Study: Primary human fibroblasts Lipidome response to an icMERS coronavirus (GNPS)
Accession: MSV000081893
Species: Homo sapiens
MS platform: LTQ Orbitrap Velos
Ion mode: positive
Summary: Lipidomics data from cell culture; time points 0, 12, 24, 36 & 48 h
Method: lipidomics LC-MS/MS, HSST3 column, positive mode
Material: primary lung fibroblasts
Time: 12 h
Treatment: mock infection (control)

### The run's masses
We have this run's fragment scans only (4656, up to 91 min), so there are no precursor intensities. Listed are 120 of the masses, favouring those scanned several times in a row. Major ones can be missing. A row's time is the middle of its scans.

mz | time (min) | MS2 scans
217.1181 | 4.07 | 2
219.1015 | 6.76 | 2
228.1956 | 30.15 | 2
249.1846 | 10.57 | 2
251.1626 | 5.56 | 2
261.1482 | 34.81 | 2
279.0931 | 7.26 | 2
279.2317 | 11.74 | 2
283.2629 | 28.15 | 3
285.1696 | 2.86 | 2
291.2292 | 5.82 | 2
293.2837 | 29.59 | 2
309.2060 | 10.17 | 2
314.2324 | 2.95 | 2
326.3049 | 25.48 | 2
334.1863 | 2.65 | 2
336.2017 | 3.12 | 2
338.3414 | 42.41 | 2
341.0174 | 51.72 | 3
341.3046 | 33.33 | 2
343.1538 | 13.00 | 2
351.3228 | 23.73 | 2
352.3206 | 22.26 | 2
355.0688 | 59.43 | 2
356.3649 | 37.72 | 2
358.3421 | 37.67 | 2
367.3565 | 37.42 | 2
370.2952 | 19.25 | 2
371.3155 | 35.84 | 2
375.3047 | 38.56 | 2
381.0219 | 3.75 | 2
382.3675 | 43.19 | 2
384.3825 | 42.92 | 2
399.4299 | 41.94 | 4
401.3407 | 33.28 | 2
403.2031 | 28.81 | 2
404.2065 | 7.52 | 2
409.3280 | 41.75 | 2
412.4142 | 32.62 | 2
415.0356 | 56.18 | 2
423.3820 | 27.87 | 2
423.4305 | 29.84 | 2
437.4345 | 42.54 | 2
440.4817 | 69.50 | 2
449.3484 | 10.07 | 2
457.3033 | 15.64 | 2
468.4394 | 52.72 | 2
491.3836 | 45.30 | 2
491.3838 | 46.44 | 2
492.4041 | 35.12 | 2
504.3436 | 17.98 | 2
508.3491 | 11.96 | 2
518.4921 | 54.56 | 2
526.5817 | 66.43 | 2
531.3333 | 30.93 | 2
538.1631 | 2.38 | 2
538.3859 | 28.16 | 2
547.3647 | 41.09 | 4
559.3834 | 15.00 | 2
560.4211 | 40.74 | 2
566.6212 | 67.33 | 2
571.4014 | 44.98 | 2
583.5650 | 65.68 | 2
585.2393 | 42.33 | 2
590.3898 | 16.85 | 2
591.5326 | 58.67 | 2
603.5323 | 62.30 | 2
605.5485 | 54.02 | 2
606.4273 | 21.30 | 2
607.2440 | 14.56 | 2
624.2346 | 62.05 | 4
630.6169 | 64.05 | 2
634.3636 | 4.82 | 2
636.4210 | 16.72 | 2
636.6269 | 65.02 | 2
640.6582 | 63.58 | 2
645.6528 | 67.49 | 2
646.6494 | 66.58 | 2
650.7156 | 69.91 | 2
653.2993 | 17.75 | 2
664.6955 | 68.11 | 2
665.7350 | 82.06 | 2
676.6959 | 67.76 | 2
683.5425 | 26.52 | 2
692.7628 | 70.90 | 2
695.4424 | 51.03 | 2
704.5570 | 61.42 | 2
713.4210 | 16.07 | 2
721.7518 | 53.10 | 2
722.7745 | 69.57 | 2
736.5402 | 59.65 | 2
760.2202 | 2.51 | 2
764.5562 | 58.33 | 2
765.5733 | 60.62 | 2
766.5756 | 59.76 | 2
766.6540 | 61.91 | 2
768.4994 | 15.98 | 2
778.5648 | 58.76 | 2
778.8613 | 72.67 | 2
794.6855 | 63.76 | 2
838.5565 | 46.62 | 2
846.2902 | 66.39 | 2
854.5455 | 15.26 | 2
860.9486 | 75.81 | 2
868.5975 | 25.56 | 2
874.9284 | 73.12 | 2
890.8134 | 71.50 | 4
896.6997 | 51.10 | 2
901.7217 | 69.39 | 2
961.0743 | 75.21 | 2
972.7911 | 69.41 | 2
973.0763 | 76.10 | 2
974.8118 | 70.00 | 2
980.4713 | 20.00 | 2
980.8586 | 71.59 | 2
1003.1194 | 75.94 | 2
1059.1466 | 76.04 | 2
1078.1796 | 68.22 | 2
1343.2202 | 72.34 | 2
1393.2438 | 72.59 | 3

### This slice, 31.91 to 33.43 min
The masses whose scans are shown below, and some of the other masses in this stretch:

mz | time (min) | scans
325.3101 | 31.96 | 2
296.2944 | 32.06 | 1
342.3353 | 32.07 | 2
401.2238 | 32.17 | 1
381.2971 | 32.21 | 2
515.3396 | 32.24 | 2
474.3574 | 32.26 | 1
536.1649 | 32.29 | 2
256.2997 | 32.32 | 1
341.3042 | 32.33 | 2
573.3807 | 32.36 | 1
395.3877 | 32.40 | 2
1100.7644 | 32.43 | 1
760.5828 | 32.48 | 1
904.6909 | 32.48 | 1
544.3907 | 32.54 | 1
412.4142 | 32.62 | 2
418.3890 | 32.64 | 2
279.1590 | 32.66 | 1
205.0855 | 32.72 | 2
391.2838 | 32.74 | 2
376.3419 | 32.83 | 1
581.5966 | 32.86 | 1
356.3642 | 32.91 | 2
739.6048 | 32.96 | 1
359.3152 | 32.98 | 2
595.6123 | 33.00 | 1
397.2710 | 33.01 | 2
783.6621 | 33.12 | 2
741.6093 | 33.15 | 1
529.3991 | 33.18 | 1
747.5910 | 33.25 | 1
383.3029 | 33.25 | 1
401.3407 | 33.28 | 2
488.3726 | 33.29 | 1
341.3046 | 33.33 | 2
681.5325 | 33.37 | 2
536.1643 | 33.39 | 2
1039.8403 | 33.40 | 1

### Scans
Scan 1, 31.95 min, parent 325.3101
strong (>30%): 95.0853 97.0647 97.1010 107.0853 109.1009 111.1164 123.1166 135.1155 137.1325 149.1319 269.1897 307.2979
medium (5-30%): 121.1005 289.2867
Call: Ion C21H41O2+, likely [M+H]+ of C21H40O2; structure open. Likely class: Fatty Acyls.
Assigned peaks: 95.0853: C7H11+; 97.0647: C6H9O+; 97.1010: C7H13+; 107.0853: C8H11+; 109.1009: C8H13+; 111.1164: C8H15+; 121.1005: C9H13+; 123.1166: C9H15+; 135.1155: C10H15+; 137.1325: C10H17+; 149.1319: C11H17+; 289.2867: C21H37+ (2 H2O lost); 307.2979: C21H39O+ (H2O lost)

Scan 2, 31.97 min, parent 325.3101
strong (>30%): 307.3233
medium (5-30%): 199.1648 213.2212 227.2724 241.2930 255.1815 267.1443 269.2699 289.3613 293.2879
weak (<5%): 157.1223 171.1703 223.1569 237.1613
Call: Composition C21H41O2+; not identified further. A better scan would help confirm this. Much of the strong signal is not assigned to this ion.

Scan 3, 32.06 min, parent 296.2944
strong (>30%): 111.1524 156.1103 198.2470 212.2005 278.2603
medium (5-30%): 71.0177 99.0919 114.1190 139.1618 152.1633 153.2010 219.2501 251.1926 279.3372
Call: Ion C19H38NO+, likely [M+H]+ of C19H37NO; structure open.

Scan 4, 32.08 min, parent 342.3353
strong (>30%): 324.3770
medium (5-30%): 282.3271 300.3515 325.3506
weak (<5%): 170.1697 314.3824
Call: Composition C21H44NO2+; not identified further. A better scan would help confirm this. Much of the strong signal is not assigned to this ion.

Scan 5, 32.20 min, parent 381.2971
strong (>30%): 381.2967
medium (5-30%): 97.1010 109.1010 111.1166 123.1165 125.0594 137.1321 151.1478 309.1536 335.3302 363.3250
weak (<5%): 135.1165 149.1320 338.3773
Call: Ion formula probably C21H42NaO4+.
Assigned peaks: 97.1010: C7H13+; 109.1010: C8H13+; 111.1166: C8H15+; 123.1165: C9H15+; 125.0594: C7H9O2+; 135.1165: C10H15+; 137.1321: C10H17+; 149.1320: C11H17+; 151.1478: C11H19+; 381.2967: C21H42NaO4+ precursor

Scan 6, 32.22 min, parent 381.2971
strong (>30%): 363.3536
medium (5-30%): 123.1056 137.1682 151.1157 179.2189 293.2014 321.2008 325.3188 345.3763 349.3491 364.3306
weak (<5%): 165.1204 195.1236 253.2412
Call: Ion formula probably C21H42NaO4+. A better scan would help confirm this.

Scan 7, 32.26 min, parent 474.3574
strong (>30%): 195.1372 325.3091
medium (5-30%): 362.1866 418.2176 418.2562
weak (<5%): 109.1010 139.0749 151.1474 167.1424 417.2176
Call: Ion formula probably C29H48NO4+.
Assigned peaks: 109.1010: C8H13+; 151.1474: C11H19+; 195.1372: C12H19O2+; 325.3091: C21H41O2+

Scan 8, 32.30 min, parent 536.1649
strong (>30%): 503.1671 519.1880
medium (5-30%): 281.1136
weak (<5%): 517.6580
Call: Reads as siloxane background ion. A better scan would help confirm this.

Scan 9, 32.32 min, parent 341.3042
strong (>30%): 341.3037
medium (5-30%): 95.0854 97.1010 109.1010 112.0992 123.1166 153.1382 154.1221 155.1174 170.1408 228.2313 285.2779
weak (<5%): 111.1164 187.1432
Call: Ion formula probably C21H41O3+.

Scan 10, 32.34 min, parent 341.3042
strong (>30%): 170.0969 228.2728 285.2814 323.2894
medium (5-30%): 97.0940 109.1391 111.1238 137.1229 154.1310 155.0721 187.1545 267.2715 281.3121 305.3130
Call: Composition C21H41O3+; not identified further. A better scan would help confirm this.

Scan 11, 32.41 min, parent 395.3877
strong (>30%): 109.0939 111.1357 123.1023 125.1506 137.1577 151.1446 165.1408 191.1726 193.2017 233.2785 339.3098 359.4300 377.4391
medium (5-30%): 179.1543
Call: Composition C26H51O2+; not identified further. A better scan would help confirm this. Much of the strong signal is not assigned to this ion.

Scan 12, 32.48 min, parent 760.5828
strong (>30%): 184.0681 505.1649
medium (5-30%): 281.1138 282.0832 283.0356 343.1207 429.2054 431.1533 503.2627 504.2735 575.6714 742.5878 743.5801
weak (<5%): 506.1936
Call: Composition C42H83NO8P+; not identified further. Much of the strong signal is not assigned to this ion.

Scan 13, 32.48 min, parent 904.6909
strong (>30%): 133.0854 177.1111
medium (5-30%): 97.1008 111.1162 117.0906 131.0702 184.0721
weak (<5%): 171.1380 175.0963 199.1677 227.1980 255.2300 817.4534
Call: Tentatively CCCCCCCCCCCCCCCCCCOCCOCCOCCOCCOCCOCCOCCOCCOCCOCCOCCOCCOCCOCCO or a related isomer (C46H94O15, [M+NH4]+).
Assigned peaks: 97.1008: C7H13+; 111.1162: C8H15+; 117.0906: C6H13O2+; 131.0702: C6H11O3+; 133.0854: C6H13O3+; 177.1111: C8H17O4+; 255.2300: C16H31O2+
Structure candidates for C46H94O15 [M+NH4]+, most likely first: CCCCCCCCCCCCCCCCCCOCCOCCOCCOCCOCCOCCOCCOCCOCCOCCOCCOCCOCCOCCO (0.35); other (0.65)

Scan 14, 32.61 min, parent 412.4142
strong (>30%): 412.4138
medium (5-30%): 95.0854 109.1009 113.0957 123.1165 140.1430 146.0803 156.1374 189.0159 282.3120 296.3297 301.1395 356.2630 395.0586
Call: Low-mass fragments fit 146.0803 C6H12NO3+, 140.1430 C9H18N+, 123.1165 C9H15+, 109.1009 C8H13+, 95.0854 C7H11+. No confident formula. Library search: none.

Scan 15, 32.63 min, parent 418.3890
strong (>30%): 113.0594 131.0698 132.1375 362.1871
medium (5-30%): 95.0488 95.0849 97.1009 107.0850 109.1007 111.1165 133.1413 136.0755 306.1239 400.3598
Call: Low-mass fragments fit 132.1375 C7H18NO+, 111.1165 C8H15+, 109.1007 C8H13+, 107.0850 C8H11+, 97.1009 C7H13+, 95.0849 C7H11+. No confident formula. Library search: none.

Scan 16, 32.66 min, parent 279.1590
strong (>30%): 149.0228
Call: Tentatively Dibutyl phthalate, CCCCOC(=O)c1ccccc1C(=O)OCCCC or a related isomer (C16H22O4, [M+H]+). Likely class: Benzene and substituted derivatives.
Assigned peaks: 149.0228: C8H5O3+

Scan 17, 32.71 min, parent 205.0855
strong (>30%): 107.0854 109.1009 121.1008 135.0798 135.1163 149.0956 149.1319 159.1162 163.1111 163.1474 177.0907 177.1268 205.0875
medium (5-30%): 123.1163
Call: Composition C12H13O3+; not identified further.

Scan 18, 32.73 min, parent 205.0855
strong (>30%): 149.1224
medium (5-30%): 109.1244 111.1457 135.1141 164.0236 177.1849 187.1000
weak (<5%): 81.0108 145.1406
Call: Composition C12H13O3+; not identified further. A better scan would help confirm this. Much of the strong signal is not assigned to this ion.

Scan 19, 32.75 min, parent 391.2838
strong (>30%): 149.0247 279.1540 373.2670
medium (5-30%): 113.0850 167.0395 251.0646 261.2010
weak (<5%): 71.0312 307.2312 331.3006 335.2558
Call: Ion C24H39O4+, likely [M+H]+ of C24H38O4; structure open. Much of the strong signal is not assigned to this ion.

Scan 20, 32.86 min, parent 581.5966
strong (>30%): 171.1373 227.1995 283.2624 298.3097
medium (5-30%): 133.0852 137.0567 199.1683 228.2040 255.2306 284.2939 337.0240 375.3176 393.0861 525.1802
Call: Ranked ion formulas (unconfirmed): C37H77N2O2+ 0.25. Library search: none.

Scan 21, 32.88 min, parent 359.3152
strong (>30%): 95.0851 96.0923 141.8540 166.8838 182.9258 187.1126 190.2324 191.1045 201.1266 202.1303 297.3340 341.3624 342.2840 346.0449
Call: Composition C21H43O4+; not identified further. A better scan would help confirm this.

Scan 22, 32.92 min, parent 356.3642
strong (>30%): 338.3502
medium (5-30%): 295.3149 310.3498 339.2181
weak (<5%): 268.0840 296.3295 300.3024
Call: Ranked ion formulas (unconfirmed): C21H46N3O+ 0.10. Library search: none.

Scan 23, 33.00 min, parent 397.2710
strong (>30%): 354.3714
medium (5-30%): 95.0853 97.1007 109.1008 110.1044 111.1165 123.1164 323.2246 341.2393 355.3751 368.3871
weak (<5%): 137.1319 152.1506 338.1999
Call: Low-mass fragments fit 123.1164 C9H15+, 111.1165 C8H15+, 109.1008 C8H13+, 97.1007 C7H13+, 95.0853 C7H11+. No confident formula. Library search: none.

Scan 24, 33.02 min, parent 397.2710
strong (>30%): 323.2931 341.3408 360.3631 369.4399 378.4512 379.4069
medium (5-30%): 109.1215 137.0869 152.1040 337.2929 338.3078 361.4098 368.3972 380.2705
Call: Ion formula probably C21H42KO4+. Another ion of the same compound would help confirm this.

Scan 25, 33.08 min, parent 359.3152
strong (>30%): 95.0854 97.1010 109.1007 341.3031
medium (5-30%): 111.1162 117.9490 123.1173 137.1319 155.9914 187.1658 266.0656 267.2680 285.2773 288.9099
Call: Likely the lipid MG 18:0 (C21H42O4, [M+H]+).
Assigned peaks: 95.0854: C7H11+; 97.1010: C7H13+; 109.1007: C8H13+; 111.1162: C8H15+; 123.1173: C9H15+; 137.1319: C10H17+; 267.2680: C18H35O+ (C3H8O3 lost); 285.2773: C18H37O2+ (C3H6O2 lost); 341.3031: C21H41O3+ (H2O lost)

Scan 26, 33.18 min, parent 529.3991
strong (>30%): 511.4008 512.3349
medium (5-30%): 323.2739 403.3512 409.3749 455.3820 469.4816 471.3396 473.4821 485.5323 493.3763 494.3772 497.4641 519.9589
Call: Ion formula probably C32H53N2O4+. A better scan would help confirm this.

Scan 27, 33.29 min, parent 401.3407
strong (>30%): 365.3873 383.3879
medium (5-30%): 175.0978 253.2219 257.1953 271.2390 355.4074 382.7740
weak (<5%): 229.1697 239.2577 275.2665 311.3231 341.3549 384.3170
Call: Composition C27H45O2+; not identified further. A better scan would help confirm this. Much of the strong signal is not assigned to this ion.

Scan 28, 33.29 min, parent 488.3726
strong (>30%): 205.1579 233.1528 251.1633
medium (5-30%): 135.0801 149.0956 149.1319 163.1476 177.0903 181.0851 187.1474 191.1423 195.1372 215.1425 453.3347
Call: Ion C30H50NO4+, likely [M+NH4]+ of C30H46O4; structure open.
Assigned peaks: 135.0801: C9H11O+; 149.0956: C10H13O+; 149.1319: C11H17+; 163.1476: C12H19+; 177.0903: C11H13O2+; 181.0851: C10H13O3+; 187.1474: C14H19+; 191.1423: C13H19O+; 195.1372: C12H19O2+; 205.1579: C14H21O+; 215.1425: C15H19O+; 233.1528: C15H21O2+; 251.1633: C15H23O3+; 453.3347: C30H45O3+ (H2O + NH3 lost)

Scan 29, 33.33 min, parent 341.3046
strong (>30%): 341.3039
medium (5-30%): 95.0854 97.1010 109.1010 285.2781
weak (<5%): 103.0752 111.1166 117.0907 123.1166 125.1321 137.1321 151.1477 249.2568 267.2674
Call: Likely the lipid MG 18:0 (C21H42O4, [M+H-H2O]+).
Assigned peaks: 95.0854: C7H11+; 97.1010: C7H13+; 103.0752: C5H11O2+; 109.1010: C8H13+; 111.1166: C8H15+; 117.0907: C6H13O2+; 123.1166: C9H15+; 125.1321: C9H17+; 137.1321: C10H17+; 151.1477: C11H19+; 249.2568: C18H33+ (C3H8O3 lost); 267.2674: C18H35O+ (C3H6O2 lost); 285.2781: C18H37O2+ (C3H4O lost); 341.3039: C21H41O3+ precursor

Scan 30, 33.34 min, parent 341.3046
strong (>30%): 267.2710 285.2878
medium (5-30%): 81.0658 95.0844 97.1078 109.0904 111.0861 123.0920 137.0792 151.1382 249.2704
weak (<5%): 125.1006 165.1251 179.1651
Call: Composition C21H41O3+; not identified further. A better scan would help confirm this.

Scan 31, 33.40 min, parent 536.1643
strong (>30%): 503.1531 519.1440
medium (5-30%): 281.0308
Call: Reads as siloxane background ion. A better scan would help confirm this.

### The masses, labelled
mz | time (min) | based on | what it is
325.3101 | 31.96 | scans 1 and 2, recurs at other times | probably C21H40O2 [M+H]+ (perhaps background, or a peak's tail)
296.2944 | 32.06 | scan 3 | probably C19H37NO [M+H]+
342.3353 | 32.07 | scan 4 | probably C21H44NO2+ (the spectrum may be mixed)
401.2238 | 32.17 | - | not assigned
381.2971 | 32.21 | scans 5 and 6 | tentatively C21H42NaO4+
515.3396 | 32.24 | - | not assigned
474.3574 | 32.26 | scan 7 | tentatively C29H48NO4+
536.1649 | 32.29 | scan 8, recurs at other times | probably a siloxane background ion (perhaps background, or a peak's tail)
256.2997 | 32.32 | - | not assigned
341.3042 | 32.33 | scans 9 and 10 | tentatively C21H41O3+
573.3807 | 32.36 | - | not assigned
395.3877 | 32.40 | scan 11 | probably C26H51O2+ (the spectrum may be mixed)
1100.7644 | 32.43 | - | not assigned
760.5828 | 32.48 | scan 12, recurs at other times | probably C42H83NO8P+ (the spectrum may be mixed) (perhaps background, or a peak's tail)
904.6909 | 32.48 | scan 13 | tentatively CCCCCCCCCCCCCCCCCCOCCOCCOCCOCCOCCOCCOCCOCCOCCOCCOCCOCCOCCOCCO or an isomer, C46H94O15 [M+NH4]+, usually a lab contaminant
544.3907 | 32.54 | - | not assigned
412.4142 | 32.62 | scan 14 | not assigned
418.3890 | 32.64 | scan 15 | not assigned
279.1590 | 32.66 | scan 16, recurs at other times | tentatively Dibutyl phthalate or an isomer, C16H22O4 [M+H]+, usually a lab contaminant (perhaps background, or a peak's tail)
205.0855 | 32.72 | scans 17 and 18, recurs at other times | probably C12H13O3+ (perhaps background, or a peak's tail)
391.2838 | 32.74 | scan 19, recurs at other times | probably C24H38O4 [M+H]+ (the spectrum may be mixed) (perhaps background, or a peak's tail)
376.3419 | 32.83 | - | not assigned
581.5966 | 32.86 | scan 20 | not assigned
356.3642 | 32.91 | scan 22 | not assigned
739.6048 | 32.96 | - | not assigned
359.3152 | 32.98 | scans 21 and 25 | likely MG 18:0, C21H42O4 [M+H]+
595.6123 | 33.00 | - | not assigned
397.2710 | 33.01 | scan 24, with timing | probably [M+K]+ of the molecule that gives 359.3152 (likely MG 18:0)
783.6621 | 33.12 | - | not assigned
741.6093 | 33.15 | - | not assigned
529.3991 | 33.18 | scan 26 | tentatively C32H53N2O4+
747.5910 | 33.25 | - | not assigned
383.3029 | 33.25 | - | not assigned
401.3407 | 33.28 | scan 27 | probably C27H45O2+ (the spectrum may be mixed)
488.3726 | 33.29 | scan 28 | probably C30H46O4 [M+NH4]+
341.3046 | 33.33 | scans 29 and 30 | likely MG 18:0, C21H42O4 [M+H-H2O]+
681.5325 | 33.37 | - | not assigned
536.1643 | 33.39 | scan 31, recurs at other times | probably a siloxane background ion (perhaps background, or a peak's tail)
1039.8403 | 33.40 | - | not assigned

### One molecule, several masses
- At 32.98 min, 2 masses probably come from one molecule, likely MG 18:0 (C21H42O4): 359.3152 [M+H]+ and 397.2710 [M+K]+.